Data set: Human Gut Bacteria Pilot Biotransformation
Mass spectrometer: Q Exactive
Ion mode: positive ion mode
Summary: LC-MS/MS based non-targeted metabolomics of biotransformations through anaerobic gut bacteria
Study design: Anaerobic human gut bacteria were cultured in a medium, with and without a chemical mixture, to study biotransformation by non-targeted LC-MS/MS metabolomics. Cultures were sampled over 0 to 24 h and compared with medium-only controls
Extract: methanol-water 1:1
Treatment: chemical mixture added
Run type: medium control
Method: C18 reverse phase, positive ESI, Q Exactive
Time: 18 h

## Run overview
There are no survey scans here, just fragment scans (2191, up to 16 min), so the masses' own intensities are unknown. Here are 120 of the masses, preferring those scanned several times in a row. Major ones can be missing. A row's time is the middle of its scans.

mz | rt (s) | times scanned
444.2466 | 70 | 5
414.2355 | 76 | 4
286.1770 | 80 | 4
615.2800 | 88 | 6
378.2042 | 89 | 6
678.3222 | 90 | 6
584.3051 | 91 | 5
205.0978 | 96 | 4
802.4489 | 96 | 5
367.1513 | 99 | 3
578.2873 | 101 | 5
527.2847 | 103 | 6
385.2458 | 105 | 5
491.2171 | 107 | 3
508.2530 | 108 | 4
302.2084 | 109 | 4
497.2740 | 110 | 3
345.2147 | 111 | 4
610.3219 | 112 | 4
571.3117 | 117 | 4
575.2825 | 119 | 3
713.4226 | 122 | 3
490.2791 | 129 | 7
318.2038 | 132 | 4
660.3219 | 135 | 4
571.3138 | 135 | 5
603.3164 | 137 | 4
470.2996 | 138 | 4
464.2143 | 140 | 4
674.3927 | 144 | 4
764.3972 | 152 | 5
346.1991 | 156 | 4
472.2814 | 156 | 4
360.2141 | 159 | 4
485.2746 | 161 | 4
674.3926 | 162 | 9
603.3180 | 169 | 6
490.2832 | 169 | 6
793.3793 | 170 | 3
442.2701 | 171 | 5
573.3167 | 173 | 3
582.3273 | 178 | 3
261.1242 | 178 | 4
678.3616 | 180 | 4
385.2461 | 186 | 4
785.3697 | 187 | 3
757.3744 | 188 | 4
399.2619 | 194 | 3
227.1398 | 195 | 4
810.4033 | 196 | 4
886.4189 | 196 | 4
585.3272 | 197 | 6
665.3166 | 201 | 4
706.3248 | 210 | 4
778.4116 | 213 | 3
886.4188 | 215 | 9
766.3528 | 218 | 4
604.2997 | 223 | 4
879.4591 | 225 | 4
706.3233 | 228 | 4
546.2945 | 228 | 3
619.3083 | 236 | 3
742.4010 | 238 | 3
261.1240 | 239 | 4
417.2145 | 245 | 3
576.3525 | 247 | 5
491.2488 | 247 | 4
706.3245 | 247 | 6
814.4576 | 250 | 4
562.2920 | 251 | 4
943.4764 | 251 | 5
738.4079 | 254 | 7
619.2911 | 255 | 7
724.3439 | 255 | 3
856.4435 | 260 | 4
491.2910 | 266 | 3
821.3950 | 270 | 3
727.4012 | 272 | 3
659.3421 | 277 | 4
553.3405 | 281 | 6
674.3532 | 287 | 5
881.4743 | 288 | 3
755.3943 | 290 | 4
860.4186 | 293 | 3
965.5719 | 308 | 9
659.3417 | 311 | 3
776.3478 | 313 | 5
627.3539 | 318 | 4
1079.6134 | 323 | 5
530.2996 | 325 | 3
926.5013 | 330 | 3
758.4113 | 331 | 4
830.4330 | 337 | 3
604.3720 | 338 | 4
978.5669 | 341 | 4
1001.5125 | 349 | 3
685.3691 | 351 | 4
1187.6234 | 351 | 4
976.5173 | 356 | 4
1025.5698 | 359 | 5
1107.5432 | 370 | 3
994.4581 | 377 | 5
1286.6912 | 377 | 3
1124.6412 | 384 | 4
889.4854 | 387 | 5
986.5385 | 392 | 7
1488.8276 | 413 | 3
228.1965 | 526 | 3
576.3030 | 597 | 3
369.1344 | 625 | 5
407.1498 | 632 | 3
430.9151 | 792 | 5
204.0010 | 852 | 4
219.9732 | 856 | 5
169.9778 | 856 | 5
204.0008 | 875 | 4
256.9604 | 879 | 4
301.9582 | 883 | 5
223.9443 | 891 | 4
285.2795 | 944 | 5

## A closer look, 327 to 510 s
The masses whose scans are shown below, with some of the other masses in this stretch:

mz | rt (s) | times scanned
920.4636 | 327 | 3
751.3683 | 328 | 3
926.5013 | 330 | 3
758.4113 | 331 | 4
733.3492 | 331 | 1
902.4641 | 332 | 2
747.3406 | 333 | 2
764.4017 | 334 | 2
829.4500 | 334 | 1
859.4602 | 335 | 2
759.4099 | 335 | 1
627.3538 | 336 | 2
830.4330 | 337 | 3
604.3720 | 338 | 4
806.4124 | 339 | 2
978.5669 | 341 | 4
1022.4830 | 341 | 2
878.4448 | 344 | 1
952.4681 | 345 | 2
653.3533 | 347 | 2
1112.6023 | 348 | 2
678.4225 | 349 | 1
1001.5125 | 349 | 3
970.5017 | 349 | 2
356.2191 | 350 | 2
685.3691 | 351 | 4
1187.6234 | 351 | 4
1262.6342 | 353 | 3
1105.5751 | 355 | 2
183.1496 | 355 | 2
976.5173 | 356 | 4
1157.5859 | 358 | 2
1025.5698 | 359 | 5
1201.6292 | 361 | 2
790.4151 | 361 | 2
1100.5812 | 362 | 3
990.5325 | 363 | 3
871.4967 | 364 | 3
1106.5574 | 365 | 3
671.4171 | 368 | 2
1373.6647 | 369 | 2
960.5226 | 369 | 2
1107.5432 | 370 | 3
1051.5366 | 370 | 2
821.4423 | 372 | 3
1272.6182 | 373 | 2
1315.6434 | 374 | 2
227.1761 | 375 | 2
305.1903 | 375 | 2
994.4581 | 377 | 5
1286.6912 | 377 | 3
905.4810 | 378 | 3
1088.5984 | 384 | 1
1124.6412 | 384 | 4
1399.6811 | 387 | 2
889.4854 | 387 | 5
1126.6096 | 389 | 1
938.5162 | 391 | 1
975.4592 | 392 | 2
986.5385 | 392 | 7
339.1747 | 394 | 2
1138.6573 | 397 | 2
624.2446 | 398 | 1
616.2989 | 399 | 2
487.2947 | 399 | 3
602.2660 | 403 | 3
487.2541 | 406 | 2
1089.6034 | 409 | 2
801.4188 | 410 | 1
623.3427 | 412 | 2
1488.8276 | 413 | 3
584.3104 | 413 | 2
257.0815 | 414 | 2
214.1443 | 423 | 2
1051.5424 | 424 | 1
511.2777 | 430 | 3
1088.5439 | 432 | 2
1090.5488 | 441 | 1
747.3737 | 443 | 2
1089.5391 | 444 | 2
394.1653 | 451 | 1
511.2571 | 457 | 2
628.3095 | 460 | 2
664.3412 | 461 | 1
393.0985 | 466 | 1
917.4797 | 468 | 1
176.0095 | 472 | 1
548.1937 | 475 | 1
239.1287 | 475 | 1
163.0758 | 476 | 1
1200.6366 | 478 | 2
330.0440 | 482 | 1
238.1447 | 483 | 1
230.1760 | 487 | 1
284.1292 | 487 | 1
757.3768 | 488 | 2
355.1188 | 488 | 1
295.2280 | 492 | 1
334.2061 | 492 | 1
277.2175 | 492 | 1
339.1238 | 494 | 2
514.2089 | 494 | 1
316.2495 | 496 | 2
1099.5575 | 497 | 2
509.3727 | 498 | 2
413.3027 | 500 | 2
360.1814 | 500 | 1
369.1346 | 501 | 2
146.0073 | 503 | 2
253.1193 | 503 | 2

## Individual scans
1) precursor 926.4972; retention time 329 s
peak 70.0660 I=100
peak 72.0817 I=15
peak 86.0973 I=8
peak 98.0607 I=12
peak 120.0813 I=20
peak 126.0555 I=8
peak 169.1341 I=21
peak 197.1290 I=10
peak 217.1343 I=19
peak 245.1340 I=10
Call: Tentatively CCC(C)C(NC(=O)C(Cc1ccccc1)NC(=O)C1CCCN1C(=O)C1CCCN1C(=O)C(N)C(C)C)C(=O)NC(CCC(N)=O)C(=O)N1CCCC1C(=O)NC(CCC(=O)O)C(=O)O or a related isomer (C45H67N9O12, [M+H]+).
Possible structures for C45H67N9O12 [M+H]+ (probability):
  CCC(C)C(NC(=O)C(Cc1ccccc1)NC(=O)C1CCCN1C(=O)C1CCCN1C(=O)C(N)C(C)C)C(=O)NC(CCC(N)=O)C(=O)N1CCCC1C(=O)NC(CCC(=O)O)C(=O)O: 0.15
  CC(C)CC(NC(=O)C(Cc1ccccc1)NC(=O)C1CCCN1C(=O)C1CCCN1C(=O)C(N)C(C)C)C(=O)NC(CCC(N)=O)C(=O)N1CCCC1C(=O)NC(CCC(=O)O)C(=O)O (in silico): 0.04
  something else: 0.81
Fragment ions:
  245.1340 = C19H17+
  217.1343 = C13H17N2O+
  197.1290 = C10H17N2O2+
  169.1341 = C9H17N2O+
  126.0555 = C6H8NO2+
  120.0813 = C8H10N+
  98.0607 = C5H8NO+
  86.0973 = C5H12N+
  72.0817 = C4H10N+
  70.0660 = C4H8N+

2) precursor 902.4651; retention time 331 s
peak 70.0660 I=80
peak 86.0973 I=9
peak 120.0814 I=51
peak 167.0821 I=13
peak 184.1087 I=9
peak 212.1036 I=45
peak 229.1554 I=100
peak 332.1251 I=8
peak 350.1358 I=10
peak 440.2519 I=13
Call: Tentatively CCC(C)C(NC(=O)C1CCCN1C(=O)C(CC(N)=O)NC(=O)C1CCCN1C(=O)C(NC(=O)C(CC(=O)O)NC(=O)C(CO)NC(=O)C(N)Cc1ccccc1)C(C)CC)C(=O)O or a related isomer (C42H63N9O13, [M+H]+). Likely class: Peptidomimetics.
Possible structures for C42H63N9O13 [M+H]+ (probability):
  CCC(C)C(NC(=O)C1CCCN1C(=O)C(CC(N)=O)NC(=O)C1CCCN1C(=O)C(NC(=O)C(CC(=O)O)NC(=O)C(CO)NC(=O)C(N)Cc1ccccc1)C(C)CC)C(=O)O: 0.28
  CCC(C)C(NC(=O)C(CC(=O)O)NC(=O)C(CO)NC(=O)C(N)Cc1ccccc1)C(=O)N1CCCC1C(=O)NC(CC(N)=O)C(=O)N1CCCC1C(=O)NC(CC(C)C)C(=O)O (in silico): 0.03
  something else: 0.69
Fragment ions:
  350.1358 = C16H20N3O6+
  332.1251 = C16H18N3O5+
  229.1554 = C11H21N2O3+
  212.1036 = C9H14N3O3+
  184.1087 = C8H14N3O2+
  167.0821 = C8H11N2O2+
  120.0814 = C8H10N+
  86.0973 = C5H12N+
  70.0660 = C4H8N+

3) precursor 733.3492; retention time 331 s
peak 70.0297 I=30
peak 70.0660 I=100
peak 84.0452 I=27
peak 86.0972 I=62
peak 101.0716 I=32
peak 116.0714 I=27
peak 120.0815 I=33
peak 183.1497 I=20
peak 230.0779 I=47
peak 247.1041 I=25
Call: Small ions: 120.0815 C8H10N+, 116.0714 C5H10NO2+, 101.0716 C4H9N2O+, 86.0972 C5H12N+, 84.0452 C4H6NO+. Often a marker: 120.0815 (phenylalanine immonium), 84.0452 (glutamate or glutamine fragment); isomers are possible.

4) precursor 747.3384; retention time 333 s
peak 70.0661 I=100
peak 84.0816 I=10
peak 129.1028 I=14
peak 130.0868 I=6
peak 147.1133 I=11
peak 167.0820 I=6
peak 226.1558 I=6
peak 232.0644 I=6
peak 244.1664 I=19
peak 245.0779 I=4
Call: Tentative composition C35H51N6O10S+.
Fragment ions:
  244.1664 = C11H22N3O3+
  232.0644 = C9H14NO4S+
  226.1558 = C11H20N3O2+
  167.0820 = C8H11N2O2+
  147.1133 = C6H15N2O2+
  130.0868 = C6H12NO2+
  129.1028 = C6H13N2O+
  84.0816 = C5H10N+
  70.0661 = C4H8N+

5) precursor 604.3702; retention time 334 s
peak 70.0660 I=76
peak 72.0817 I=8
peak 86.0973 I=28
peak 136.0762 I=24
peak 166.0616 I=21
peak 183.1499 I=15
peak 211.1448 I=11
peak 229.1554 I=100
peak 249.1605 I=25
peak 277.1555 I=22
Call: Tentative composition C31H50N5O7+. A better scan would help confirm this.
Fragment ions:
  277.1555 = C15H21N2O3+
  249.1605 = C14H21N2O2+
  229.1554 = C11H21N2O3+
  211.1448 = C11H19N2O2+
  183.1499 = C10H19N2O+
  166.0616 = C7H8N3O2+
  136.0762 = C8H10NO+
  86.0973 = C5H12N+
  72.0817 = C4H10N+
  70.0660 = C4H8N+

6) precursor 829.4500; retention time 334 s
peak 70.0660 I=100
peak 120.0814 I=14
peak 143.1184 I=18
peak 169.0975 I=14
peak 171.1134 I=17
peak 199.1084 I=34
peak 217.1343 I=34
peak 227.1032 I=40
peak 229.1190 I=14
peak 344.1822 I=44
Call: Tentative composition C40H61N8O11+.
Fragment ions:
  344.1822 = C15H26N3O6+
  229.1190 = C10H17N2O4+
  227.1032 = C10H15N2O4+
  217.1343 = C13H17N2O+
  199.1084 = C9H15N2O3+
  171.1134 = C8H15N2O2+
  169.0975 = C8H13N2O2+
  143.1184 = C7H15N2O+
  120.0814 = C8H10N+
  70.0660 = C4H8N+

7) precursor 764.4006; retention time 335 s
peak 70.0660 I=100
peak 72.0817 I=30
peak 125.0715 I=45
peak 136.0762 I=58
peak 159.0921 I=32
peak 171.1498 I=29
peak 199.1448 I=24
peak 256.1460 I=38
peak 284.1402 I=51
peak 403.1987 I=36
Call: Likely CC(C)C(N)C(=O)NC(C(=O)NC(Cc1ccc(O)cc1)C(=O)N1CCCC1C(=O)NC(Cc1c[nH]c2ccccc12)C(=O)NC(C(=O)O)C(C)O)C(C)C or a close isomer (C39H53N7O9, [M+H]+). Likely class: Polypeptides.
Fragment ions:
  284.1402 = C16H18N3O2+
  256.1460 = C15H18N3O+
  199.1448 = C10H19N2O2+
  171.1498 = C9H19N2O+
  159.0921 = C10H11N2+
  136.0762 = C8H10NO+
  125.0715 = C6H9N2O+
  72.0817 = C4H10N+
  70.0660 = C4H8N+

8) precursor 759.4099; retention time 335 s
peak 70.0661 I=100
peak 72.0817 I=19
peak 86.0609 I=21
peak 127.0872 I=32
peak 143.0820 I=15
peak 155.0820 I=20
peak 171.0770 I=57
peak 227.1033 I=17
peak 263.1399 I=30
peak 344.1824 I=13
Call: Small ions: 171.0770 C7H11N2O3+, 155.0820 C7H11N2O2+, 143.0820 C6H11N2O2+, 127.0872 C6H11N2O+, 86.0609 C4H8NO+.

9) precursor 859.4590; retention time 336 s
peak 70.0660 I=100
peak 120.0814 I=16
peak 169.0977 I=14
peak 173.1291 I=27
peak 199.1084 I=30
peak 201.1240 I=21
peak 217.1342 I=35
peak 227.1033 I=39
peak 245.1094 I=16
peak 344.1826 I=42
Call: Tentative composition C41H63N8O12+.
Fragment ions:
  344.1826 = C15H26N3O6+
  227.1033 = C10H15N2O4+
  217.1342 = C13H17N2O+
  201.1240 = C9H17N2O3+
  199.1084 = C9H15N2O3+
  173.1291 = C8H17N2O2+
  169.0977 = C8H13N2O2+
  120.0814 = C8H10N+
  70.0660 = C4H8N+

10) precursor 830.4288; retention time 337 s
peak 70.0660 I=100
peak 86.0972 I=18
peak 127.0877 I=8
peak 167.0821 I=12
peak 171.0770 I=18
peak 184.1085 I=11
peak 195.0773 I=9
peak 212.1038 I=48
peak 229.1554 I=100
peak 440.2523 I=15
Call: Small ions: 171.0770 C7H11N2O3+, 167.0821 C8H11N2O2+, 86.0972 C5H12N+. Often a marker: 86.0972 (leucine or isoleucine immonium); isomers are possible.

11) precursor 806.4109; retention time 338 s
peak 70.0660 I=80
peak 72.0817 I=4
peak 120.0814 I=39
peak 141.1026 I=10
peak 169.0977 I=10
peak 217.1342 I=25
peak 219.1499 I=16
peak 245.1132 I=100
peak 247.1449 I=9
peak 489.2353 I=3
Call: Likely CC(NC(=O)C(NC(=O)C(N)Cc1ccccc1)C(C)C)C(=O)N1CCCC1C(=O)NC(Cc1ccccc1)C(=O)N1CCCC1C(=O)NC(CCC(=O)O)C(=O)O or a close isomer (C41H55N7O10, [M+H]+). Likely class: Carboxylic acids and derivatives.
Fragment ions:
  247.1449 = C14H19N2O2+
  245.1132 = C8H15N5O4+•
  219.1499 = C13H19N2O+
  217.1342 = C13H17N2O+
  169.0977 = C8H13N2O2+
  141.1026 = C7H13N2O+
  120.0814 = C8H10N+
  72.0817 = C4H10N+
  70.0660 = C4H8N+

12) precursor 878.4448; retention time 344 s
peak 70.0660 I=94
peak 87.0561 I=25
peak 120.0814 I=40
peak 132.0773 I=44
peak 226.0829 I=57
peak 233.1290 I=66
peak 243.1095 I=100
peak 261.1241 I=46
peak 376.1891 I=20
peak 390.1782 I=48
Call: C43H60N9O11+; most likely C43H59N9O11 as [M+H]+. No structure assigned.
Fragment ions:
  261.1241 = C14H17N2O3+
  243.1095 = C9H15N4O4+
  233.1290 = C13H17N2O2+
  226.0829 = C9H12N3O4+
  132.0773 = C4H10N3O2+
  120.0814 = C8H10N+
  87.0561 = C3H7N2O+
  70.0660 = C4H8N+

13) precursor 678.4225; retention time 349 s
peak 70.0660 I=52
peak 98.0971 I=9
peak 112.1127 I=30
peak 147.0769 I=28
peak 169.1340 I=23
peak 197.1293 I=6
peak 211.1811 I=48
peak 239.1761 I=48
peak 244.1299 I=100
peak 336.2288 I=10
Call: Tentative composition C33H56N7O8+.
Fragment ions:
  336.2288 = C18H30N3O3+
  244.1299 = C10H18N3O4+
  239.1761 = C13H23N2O2+
  211.1811 = C12H23N2O+
  197.1293 = C10H17N2O2+
  169.1340 = C9H17N2O+
  147.0769 = C5H11N2O3+
  112.1127 = C7H14N+
  98.0971 = C6H12N+
  70.0660 = C4H8N+

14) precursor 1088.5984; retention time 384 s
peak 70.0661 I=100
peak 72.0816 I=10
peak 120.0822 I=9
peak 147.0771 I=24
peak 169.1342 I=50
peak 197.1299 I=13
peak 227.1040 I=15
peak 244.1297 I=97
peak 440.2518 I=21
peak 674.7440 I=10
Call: Small ions: 169.1342 C9H17N2O+, 147.0771 C5H11N2O3+, 72.0816 C4H10N+.

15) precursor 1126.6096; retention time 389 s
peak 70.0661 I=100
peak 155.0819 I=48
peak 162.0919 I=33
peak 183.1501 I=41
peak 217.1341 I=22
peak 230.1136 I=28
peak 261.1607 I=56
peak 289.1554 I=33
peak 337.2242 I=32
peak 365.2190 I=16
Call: Tentative composition C56H80N13O12+.
Fragment ions:
  289.1554 = C16H21N2O3+
  261.1607 = C15H21N2O2+
  230.1136 = C9H16N3O4+
  217.1341 = C13H17N2O+
  183.1501 = C10H19N2O+
  162.0919 = C10H12NO+
  155.0819 = C7H11N2O2+
  70.0661 = C4H8N+

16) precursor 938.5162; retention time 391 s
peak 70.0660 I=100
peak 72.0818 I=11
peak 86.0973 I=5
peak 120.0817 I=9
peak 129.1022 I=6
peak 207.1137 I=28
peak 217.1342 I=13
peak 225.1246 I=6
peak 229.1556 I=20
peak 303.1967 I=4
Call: Small ions: 120.0817 C8H10N+, 86.0973 C5H12N+.

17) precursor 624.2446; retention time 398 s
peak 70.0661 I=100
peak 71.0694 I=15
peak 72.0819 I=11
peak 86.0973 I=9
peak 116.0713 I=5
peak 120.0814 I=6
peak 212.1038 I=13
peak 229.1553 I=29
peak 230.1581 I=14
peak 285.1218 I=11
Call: Small ions: 120.0814 C8H10N+, 116.0713 C5H10NO2+, 86.0973 C5H12N+.

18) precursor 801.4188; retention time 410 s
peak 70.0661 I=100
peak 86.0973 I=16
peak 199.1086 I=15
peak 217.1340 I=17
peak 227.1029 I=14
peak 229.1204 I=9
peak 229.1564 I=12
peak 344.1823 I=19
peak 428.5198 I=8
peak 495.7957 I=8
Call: Small ions: 86.0973 C5H12N+. Often a marker: 86.0973 (leucine or isoleucine immonium); isomers are possible.

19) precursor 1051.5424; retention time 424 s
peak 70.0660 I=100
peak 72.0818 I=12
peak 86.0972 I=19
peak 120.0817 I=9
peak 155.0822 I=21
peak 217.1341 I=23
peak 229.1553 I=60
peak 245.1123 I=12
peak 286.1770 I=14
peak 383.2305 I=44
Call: Small ions: 155.0822 C7H11N2O2+, 120.0817 C8H10N+, 86.0972 C5H12N+. Often a marker: 86.0972 (leucine or isoleucine immonium); isomers are possible.

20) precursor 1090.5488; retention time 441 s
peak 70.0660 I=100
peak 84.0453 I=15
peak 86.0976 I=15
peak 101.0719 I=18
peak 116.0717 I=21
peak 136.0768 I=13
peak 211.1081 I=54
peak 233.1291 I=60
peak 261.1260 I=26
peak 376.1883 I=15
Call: Small ions: 136.0768 C8H10NO+, 101.0719 C4H9N2O+.

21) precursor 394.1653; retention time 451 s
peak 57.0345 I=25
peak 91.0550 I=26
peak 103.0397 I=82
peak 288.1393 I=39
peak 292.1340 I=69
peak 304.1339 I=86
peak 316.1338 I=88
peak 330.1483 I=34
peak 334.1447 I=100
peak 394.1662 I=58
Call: C23H24NO5+; most likely C23H23NO5 as [M+H]+. No structure assigned.
Fragment ions:
  394.1662 = C23H24NO5+ (precursor)
  334.1447 = C21H20NO3+ (loss of C2H4O2)
  330.1483 = C19H22O5+•
  316.1338 = C21H18NO2+ (loss of C2H6O3)
  304.1339 = C20H18NO2+ (loss of C3H6O3)
  292.1340 = C19H18NO2+ (loss of C4H6O3)
  288.1393 = C20H18NO+ (loss of C3H6O4)
  103.0397 = C4H7O3+
  91.0550 = C7H7+
  57.0345 = C3H5O+

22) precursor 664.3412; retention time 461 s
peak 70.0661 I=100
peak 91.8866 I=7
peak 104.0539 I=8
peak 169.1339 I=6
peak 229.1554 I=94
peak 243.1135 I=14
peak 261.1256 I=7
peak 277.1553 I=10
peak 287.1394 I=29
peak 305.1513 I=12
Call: Small ions: 169.1339 C9H17N2O+.

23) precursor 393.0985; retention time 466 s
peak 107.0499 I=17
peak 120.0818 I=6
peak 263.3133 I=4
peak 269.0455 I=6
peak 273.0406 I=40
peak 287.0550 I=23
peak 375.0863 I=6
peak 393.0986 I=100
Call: Small ions: 120.0818 C8H10N+, 107.0499 C7H7O+. Often a marker: 120.0818 (phenylalanine immonium); isomers are possible.

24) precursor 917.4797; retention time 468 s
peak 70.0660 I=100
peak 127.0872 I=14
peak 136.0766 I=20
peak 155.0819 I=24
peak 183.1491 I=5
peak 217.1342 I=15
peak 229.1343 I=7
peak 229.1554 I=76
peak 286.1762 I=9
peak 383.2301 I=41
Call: Small ions: 155.0819 C7H11N2O2+, 136.0766 C8H10NO+, 127.0872 C6H11N2O+. Often a marker: 136.0766 (tyrosine immonium); isomers are possible.

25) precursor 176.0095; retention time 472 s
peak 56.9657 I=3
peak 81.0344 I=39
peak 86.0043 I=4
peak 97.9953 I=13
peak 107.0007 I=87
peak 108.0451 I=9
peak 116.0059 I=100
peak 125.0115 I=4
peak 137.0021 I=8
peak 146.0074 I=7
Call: Unknown.

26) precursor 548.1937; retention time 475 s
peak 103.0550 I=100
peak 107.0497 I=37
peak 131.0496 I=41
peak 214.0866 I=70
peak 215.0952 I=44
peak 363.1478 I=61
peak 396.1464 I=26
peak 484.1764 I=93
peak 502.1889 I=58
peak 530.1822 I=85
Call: Tentative composition C30H30NO9+.
Fragment ions:
  530.1822 = C30H28NO8+ (loss of H2O)
  502.1889 = C29H28NO7+ (loss of CH2O2)
  484.1764 = C29H26NO6+ (loss of CH2O2 + H2O)
  396.1464 = C22H22NO6+ (loss of C8H8O3)
  363.1478 = C22H21NO4+•
  215.0952 = C13H13NO2+•
  214.0866 = C13H12NO2+
  131.0496 = C9H7O+
  107.0497 = C7H7O+
  103.0550 = C8H7+

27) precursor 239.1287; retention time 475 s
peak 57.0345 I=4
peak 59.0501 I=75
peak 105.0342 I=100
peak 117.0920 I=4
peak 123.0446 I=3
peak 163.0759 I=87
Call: C13H19O4+; most likely C13H18O4 as [M+H]+. No structure assigned.
Possible structures for C13H18O4 [M+H]+ (probability):
  2-[2-(2-methoxyethoxy)ethoxy]-1-phenylethanone, COCCOCCOCC(=O)c1ccccc1: 0.14
  1-(2-hydroxypropoxy)propan-2-yl benzoate, CC(O)COCC(C)OC(=O)c1ccccc1: 0.09
  something else: 0.77
Fragment ions:
  163.0759 = C10H11O2+ (loss of C3H8O2)
  105.0342 = C7H5O+ (loss of C6H14O3)
  59.0501 = C3H7O+ (loss of C10H12O3)
  57.0345 = C3H5O+ (loss of C10H14O3)

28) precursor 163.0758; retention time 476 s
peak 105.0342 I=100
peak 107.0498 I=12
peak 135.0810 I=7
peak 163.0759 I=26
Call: The ion is C10H11O2+. Possibly formed in the source.
Fragment ions:
  163.0759 = C10H11O2+ (precursor)
  135.0810 = C9H11O+ (loss of CO)
  107.0498 = C7H7O+ (loss of C3H4O)
  105.0342 = C7H5O+ (loss of C3H6O)

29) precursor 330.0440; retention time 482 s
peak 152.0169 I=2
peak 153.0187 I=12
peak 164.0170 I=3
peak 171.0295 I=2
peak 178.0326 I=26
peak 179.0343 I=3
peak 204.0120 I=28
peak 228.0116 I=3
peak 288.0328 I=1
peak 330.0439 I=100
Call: C16H12NO5S+; most likely C16H11NO5S as [M+H]+. No structure assigned.
Fragment ions:
  330.0439 = C16H12NO5S+ (precursor)
  288.0328 = C14H10NO4S+ (loss of C2H2O)
  204.0120 = C10H6NO2S+ (loss of C6H6O3)
  178.0326 = C9H8NOS+ (loss of C7H4O4)
  171.0295 = C7H7O5+ (loss of C9H5NS)
  164.0170 = C8H6NOS+ (loss of C8H6O4)
  153.0187 = C7H5O4+ (loss of C9H7NOS)
  152.0169 = C7H6NOS+ (loss of C9H6O4)

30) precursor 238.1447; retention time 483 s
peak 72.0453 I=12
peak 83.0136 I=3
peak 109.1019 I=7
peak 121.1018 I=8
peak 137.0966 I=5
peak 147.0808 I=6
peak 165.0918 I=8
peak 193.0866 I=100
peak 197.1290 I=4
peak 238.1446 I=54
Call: C13H20NO3+; most likely C13H19NO3 as [M+H]+. No structure assigned.
Possible structures for C13H19NO3 [M+H]+ (probability):
  CC1=C(C(=O)N(C)C)C2(CCCCC2)OC1=O: 0.11
  something else: 0.89
Fragment ions:
  238.1446 = C13H20NO3+ (precursor)
  193.0866 = C11H13O3+ (loss of C2H7N)
  165.0918 = C10H13O2+ (loss of C3H7NO)
  147.0808 = C10H11O+ (loss of C3H9NO2)
  137.0966 = C9H13O+ (loss of C4H7NO2)
  121.1018 = C9H13+ (loss of C4H7NO3)
  109.1019 = C8H13+ (loss of C5H7NO3)
  72.0453 = C3H6NO+ (loss of C10H14O2)

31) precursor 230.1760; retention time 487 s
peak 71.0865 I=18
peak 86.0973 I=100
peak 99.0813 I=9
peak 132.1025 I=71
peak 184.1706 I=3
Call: C12H24NO3+; most likely C12H23NO3 as [M+H]+. No structure assigned. Likely class: Carboxylic acids and derivatives.
Fragment ions:
  132.1025 = C6H14NO2+ (loss of C6H10O)
  99.0813 = C6H11O+ (loss of C6H13NO2)
  86.0973 = C5H12N+ (loss of C7H12O3)
  71.0865 = C5H11+ (loss of C7H13NO3)

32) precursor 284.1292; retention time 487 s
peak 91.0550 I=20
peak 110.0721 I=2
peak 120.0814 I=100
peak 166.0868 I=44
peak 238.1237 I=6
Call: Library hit: O=C(Cc1ccccc1)NC(Cc1ccccc1)C(=O)O; C17H17NO3; [M+H]+. Belongs to Organic acids and derivatives / Carboxylic acids and derivatives.
Fragment ions:
  238.1237 = C16H16NO+ (loss of CH2O2)
  166.0868 = C9H12NO2+ from *NC(Cc1ccccc1)C(=O)O
  120.0814 = C8H10N+ phenylalanine immonium
  91.0550 = C7H7+ benzyl/tropylium

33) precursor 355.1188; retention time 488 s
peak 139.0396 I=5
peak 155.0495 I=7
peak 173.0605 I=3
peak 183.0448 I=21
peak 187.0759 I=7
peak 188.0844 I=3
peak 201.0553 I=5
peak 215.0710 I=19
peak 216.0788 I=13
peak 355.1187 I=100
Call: C20H19O6+; most likely C20H18O6 as [M+H]+. No structure assigned.
Fragment ions:
  355.1187 = C20H19O6+ (precursor)
  216.0788 = C13H12O3+•
  215.0710 = C13H11O3+ (loss of C7H8O3)
  201.0553 = C12H9O3+ (loss of C8H10O3)
  188.0844 = C12H12O2+•
  187.0759 = C12H11O2+ (loss of C8H8O4)
  183.0448 = C12H7O2+ (loss of C8H12O4)
  173.0605 = C11H9O2+ (loss of C9H10O4)
  155.0495 = C11H7O+
  139.0396 = C7H7O3+

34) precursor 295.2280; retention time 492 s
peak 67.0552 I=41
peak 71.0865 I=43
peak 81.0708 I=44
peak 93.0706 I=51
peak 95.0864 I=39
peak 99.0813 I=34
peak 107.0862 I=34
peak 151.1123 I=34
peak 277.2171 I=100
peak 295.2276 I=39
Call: The ion is C18H31O3+. Likely class: Fatty Acyls.
Fragment ions:
  295.2276 = C18H31O3+ (precursor)
  277.2171 = C18H29O2+ (loss of H2O)
  151.1123 = C10H15O+ (loss of C8H16O2)
  107.0862 = C8H11+ (loss of C10H20O3)
  99.0813 = C6H11O+ (loss of C12H20O2)
  95.0864 = C7H11+
  93.0706 = C7H9+
  81.0708 = C6H9+
  71.0865 = C5H11+
  67.0552 = C5H7+

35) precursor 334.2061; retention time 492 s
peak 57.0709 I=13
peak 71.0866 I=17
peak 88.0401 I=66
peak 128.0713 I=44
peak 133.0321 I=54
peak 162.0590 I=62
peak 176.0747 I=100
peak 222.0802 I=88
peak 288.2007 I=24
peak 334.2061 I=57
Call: C16H32NO4S+; most likely C16H31NO4S as [M+H]+. No structure assigned. Likely class: Carboxylic acids and derivatives.
Fragment ions:
  334.2061 = C16H32NO4S+ (precursor)
  288.2007 = C15H30NO2S+ (loss of CH2O2)
  222.0802 = C8H16NO4S+ (loss of C8H16)
  176.0747 = C7H14NO2S+ (loss of C9H18O2)
  162.0590 = C6H12NO2S+ (loss of C10H20O2)
  133.0321 = C5H9O2S+
  128.0713 = C6H10NO2+
  88.0401 = C3H6NO2+
  71.0866 = C5H11+
  57.0709 = C4H9+

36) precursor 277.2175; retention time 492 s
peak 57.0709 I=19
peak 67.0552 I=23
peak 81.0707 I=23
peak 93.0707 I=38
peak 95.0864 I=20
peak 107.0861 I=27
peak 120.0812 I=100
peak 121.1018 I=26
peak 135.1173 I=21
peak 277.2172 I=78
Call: Small ions: 135.1173 C10H15+, 121.1018 C9H13+, 107.0861 C8H11+, 95.0864 C7H11+, 93.0707 C7H9+, 81.0707 C6H9+.

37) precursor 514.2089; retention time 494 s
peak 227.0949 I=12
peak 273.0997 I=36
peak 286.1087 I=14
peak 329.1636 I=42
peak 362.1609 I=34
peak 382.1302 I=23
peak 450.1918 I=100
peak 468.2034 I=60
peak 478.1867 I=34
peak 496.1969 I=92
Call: C27H32NO9+; most likely C27H31NO9 as [M+H]+. No structure assigned. Likely class: Carboxylic acids and derivatives.
Fragment ions:
  478.1867 = C27H28NO7+ (loss of 2 H2O)
  468.2034 = C26H30NO7+ (loss of CH2O2)
  450.1918 = C26H28NO6+ (loss of CH2O2 + H2O)
  382.1302 = C21H20NO6+ (loss of C6H12O3)
  362.1609 = C19H24NO6+ (loss of C8H8O3)
  329.1636 = C19H23NO4+•
  286.1087 = C16H16NO4+
  227.0949 = C14H13NO2+•

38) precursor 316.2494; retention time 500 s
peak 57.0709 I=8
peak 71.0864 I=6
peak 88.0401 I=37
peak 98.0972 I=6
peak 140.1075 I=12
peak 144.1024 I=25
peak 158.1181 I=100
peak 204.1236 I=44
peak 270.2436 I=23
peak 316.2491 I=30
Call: The ion is C17H34NO4+. Likely class: Carboxylic acids and derivatives.
Fragment ions:
  316.2491 = C17H34NO4+ (precursor)
  270.2436 = C16H32NO2+ (loss of CH2O2)
  204.1236 = C9H18NO4+ (loss of C8H16)
  158.1181 = C8H16NO2+ (loss of C9H18O2)
  144.1024 = C7H14NO2+ (loss of C10H20O2)
  140.1075 = C8H14NO+ (loss of C9H20O3)
  98.0972 = C6H12N+
  88.0401 = C3H6NO2+
  71.0864 = C5H11+
  57.0709 = C4H9+

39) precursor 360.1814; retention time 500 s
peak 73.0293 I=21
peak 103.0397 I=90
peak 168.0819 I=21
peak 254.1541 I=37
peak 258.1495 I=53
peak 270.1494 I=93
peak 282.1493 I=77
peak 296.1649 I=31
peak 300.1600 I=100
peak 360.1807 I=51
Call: C20H26NO5+; most likely C20H25NO5 as [M+H]+. No structure assigned.
Fragment ions:
  360.1807 = C20H26NO5+ (precursor)
  300.1600 = C18H22NO3+ (loss of C2H4O2)
  296.1649 = C19H22NO2+ (loss of CH2O2 + H2O)
  282.1493 = C18H20NO2+ (loss of C2H6O3)
  270.1494 = C17H20NO2+ (loss of C3H6O3)
  258.1495 = C16H20NO2+ (loss of C4H6O3)
  254.1541 = C17H20NO+ (loss of C3H6O4)
  168.0819 = C12H10N+ (loss of C8H16O5)
  103.0397 = C4H7O3+
  73.0293 = C3H5O2+

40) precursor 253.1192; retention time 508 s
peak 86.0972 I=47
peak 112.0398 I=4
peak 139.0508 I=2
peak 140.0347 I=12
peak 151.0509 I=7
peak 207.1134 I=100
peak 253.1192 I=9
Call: C12H17N2O4+; most likely C12H16N2O4 as [M+H]+. No structure assigned. Likely class: Carboxylic acids and derivatives.
Possible structures for C12H16N2O4 [M+H]+ (probability):
  CCC(C)C(NC(=O)c1ncccc1O)C(=O)O: 0.16
  something else: 0.84
Fragment ions:
  253.1192 = C12H17N2O4+ (precursor)
  207.1134 = C11H15N2O2+ (loss of CH2O2)
  151.0509 = C7H7N2O2+ (loss of C5H10O2)
  140.0347 = C6H6NO3+ (loss of C6H11NO)
  112.0398 = C5H6NO2+ (loss of C7H11NO2)
  86.0972 = C5H12N+ (loss of C7H5NO4)

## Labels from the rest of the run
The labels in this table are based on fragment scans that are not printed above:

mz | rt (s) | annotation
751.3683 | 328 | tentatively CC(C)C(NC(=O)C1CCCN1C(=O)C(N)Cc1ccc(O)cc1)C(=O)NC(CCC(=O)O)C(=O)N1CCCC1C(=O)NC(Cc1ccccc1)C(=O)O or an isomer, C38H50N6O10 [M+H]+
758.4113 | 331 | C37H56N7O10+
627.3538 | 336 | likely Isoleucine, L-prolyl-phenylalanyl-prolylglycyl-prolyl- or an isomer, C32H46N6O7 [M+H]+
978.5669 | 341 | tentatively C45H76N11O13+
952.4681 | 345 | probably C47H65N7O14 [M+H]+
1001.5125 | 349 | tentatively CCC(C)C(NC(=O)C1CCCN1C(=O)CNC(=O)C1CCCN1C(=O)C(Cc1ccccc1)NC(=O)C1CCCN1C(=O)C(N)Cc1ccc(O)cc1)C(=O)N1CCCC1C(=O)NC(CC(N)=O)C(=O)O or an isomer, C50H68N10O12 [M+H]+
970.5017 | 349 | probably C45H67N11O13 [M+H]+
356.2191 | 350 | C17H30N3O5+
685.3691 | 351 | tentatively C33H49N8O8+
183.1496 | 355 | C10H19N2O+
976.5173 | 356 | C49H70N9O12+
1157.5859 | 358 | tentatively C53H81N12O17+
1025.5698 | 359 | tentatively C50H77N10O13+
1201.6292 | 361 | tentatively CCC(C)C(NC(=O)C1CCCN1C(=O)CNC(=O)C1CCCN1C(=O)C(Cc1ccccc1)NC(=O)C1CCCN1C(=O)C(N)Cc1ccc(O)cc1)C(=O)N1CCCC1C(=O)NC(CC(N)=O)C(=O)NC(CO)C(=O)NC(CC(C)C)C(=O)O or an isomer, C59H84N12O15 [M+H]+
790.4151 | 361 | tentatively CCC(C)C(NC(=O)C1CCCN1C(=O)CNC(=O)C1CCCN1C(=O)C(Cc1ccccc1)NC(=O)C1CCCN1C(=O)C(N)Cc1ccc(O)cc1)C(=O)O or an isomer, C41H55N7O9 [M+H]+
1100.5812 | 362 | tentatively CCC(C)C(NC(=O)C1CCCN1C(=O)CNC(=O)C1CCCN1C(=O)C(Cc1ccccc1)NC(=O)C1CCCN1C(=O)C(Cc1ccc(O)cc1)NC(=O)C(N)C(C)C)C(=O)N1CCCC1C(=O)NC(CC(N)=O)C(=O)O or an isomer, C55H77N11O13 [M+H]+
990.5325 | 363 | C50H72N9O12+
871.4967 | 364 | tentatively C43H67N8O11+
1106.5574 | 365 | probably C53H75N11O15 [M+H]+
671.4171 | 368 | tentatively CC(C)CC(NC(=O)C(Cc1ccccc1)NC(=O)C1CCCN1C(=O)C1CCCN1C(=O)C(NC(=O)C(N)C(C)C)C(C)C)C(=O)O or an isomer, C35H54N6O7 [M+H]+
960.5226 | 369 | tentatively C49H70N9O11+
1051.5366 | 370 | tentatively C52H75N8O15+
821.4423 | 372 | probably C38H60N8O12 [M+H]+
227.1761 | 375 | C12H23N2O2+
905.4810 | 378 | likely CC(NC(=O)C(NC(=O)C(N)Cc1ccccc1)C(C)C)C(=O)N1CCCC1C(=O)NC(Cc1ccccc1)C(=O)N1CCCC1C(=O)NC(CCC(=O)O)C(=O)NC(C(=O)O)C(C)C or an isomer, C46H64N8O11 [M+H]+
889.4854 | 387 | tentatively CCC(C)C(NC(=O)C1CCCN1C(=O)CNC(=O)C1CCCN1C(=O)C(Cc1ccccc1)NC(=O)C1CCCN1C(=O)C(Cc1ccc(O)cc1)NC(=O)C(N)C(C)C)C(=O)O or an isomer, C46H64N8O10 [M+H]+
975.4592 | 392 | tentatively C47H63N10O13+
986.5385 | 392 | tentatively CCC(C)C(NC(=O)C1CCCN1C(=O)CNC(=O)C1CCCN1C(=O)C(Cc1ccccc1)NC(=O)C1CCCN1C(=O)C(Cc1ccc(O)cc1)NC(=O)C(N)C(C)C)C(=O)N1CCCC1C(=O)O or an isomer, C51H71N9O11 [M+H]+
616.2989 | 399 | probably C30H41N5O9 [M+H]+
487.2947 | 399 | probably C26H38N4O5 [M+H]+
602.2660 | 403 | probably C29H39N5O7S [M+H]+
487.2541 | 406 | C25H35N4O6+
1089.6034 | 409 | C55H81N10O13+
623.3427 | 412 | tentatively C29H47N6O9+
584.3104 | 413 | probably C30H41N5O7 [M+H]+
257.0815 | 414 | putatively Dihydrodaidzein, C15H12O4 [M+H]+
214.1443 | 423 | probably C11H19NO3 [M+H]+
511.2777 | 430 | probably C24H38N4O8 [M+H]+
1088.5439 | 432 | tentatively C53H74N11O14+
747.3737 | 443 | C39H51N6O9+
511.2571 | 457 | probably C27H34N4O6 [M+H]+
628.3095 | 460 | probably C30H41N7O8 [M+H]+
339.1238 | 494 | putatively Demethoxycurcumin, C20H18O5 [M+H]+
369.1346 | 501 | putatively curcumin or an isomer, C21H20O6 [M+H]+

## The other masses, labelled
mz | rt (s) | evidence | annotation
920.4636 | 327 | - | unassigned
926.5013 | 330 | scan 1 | tentatively CCC(C)C(NC(=O)C(Cc1ccccc1)NC(=O)C1CCCN1C(=O)C1CCCN1C(=O)C(N)C(C)C)C(=O)NC(CCC(N)=O)C(=O)N1CCCC1C(=O)NC(CCC(=O)O)C(=O)O or an isomer, C45H67N9O12 [M+H]+
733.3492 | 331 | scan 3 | unassigned
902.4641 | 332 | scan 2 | tentatively CCC(C)C(NC(=O)C1CCCN1C(=O)C(CC(N)=O)NC(=O)C1CCCN1C(=O)C(NC(=O)C(CC(=O)O)NC(=O)C(CO)NC(=O)C(N)Cc1ccccc1)C(C)CC)C(=O)O or an isomer, C42H63N9O13 [M+H]+
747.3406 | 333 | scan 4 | tentatively C35H51N6O10S+
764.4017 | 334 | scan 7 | likely CC(C)C(N)C(=O)NC(C(=O)NC(Cc1ccc(O)cc1)C(=O)N1CCCC1C(=O)NC(Cc1c[nH]c2ccccc12)C(=O)NC(C(=O)O)C(C)O)C(C)C or an isomer, C39H53N7O9 [M+H]+
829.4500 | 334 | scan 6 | tentatively C40H61N8O11+
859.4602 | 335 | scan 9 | tentatively C41H63N8O12+
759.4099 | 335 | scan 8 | unassigned
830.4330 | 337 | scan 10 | unassigned
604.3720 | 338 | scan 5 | tentatively C31H50N5O7+
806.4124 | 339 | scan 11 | likely CC(NC(=O)C(NC(=O)C(N)Cc1ccccc1)C(C)C)C(=O)N1CCCC1C(=O)NC(Cc1ccccc1)C(=O)N1CCCC1C(=O)NC(CCC(=O)O)C(=O)O or an isomer, C41H55N7O10 [M+H]+
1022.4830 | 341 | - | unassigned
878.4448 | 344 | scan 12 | probably C43H59N9O11 [M+H]+
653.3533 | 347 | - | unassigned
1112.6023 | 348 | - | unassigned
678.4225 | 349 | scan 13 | tentatively C33H56N7O8+
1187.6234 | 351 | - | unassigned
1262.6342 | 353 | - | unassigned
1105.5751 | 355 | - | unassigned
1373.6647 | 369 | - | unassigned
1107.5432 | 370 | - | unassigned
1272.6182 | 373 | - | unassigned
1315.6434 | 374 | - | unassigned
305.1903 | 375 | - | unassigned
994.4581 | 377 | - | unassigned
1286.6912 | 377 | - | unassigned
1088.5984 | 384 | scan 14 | unassigned
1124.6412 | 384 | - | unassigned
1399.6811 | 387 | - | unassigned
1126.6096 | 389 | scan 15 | tentatively C56H80N13O12+
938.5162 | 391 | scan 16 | unassigned
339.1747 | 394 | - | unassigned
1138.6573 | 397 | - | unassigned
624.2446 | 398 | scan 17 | unassigned
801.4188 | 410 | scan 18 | unassigned
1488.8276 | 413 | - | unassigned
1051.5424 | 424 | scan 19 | unassigned
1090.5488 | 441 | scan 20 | unassigned
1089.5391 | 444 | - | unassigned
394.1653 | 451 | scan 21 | probably C23H23NO5 [M+H]+
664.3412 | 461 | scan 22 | unassigned
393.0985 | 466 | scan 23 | unassigned
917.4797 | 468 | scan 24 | unassigned
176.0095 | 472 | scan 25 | unassigned
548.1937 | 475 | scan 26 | tentatively C30H30NO9+
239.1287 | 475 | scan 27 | probably C13H18O4 [M+H]+
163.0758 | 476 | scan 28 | C10H11O2+
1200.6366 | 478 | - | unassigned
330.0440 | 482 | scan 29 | probably C16H11NO5S [M+H]+
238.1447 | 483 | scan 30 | probably C13H19NO3 [M+H]+
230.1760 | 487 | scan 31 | probably C12H23NO3 [M+H]+
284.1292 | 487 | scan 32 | putatively O=C(Cc1ccccc1)NC(Cc1ccccc1)C(=O)O, C17H17NO3 [M+H]+
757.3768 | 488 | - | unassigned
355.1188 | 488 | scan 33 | probably C20H18O6 [M+H]+
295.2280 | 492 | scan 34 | C18H31O3+
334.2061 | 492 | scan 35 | probably C16H31NO4S [M+H]+
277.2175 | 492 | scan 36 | unassigned
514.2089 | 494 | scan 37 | probably C27H31NO9 [M+H]+
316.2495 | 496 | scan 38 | C17H34NO4+
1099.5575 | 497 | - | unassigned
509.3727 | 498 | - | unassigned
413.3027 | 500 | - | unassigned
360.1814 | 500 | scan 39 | probably C20H25NO5 [M+H]+
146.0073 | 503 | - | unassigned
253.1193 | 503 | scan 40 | probably C12H16N2O4 [M+H]+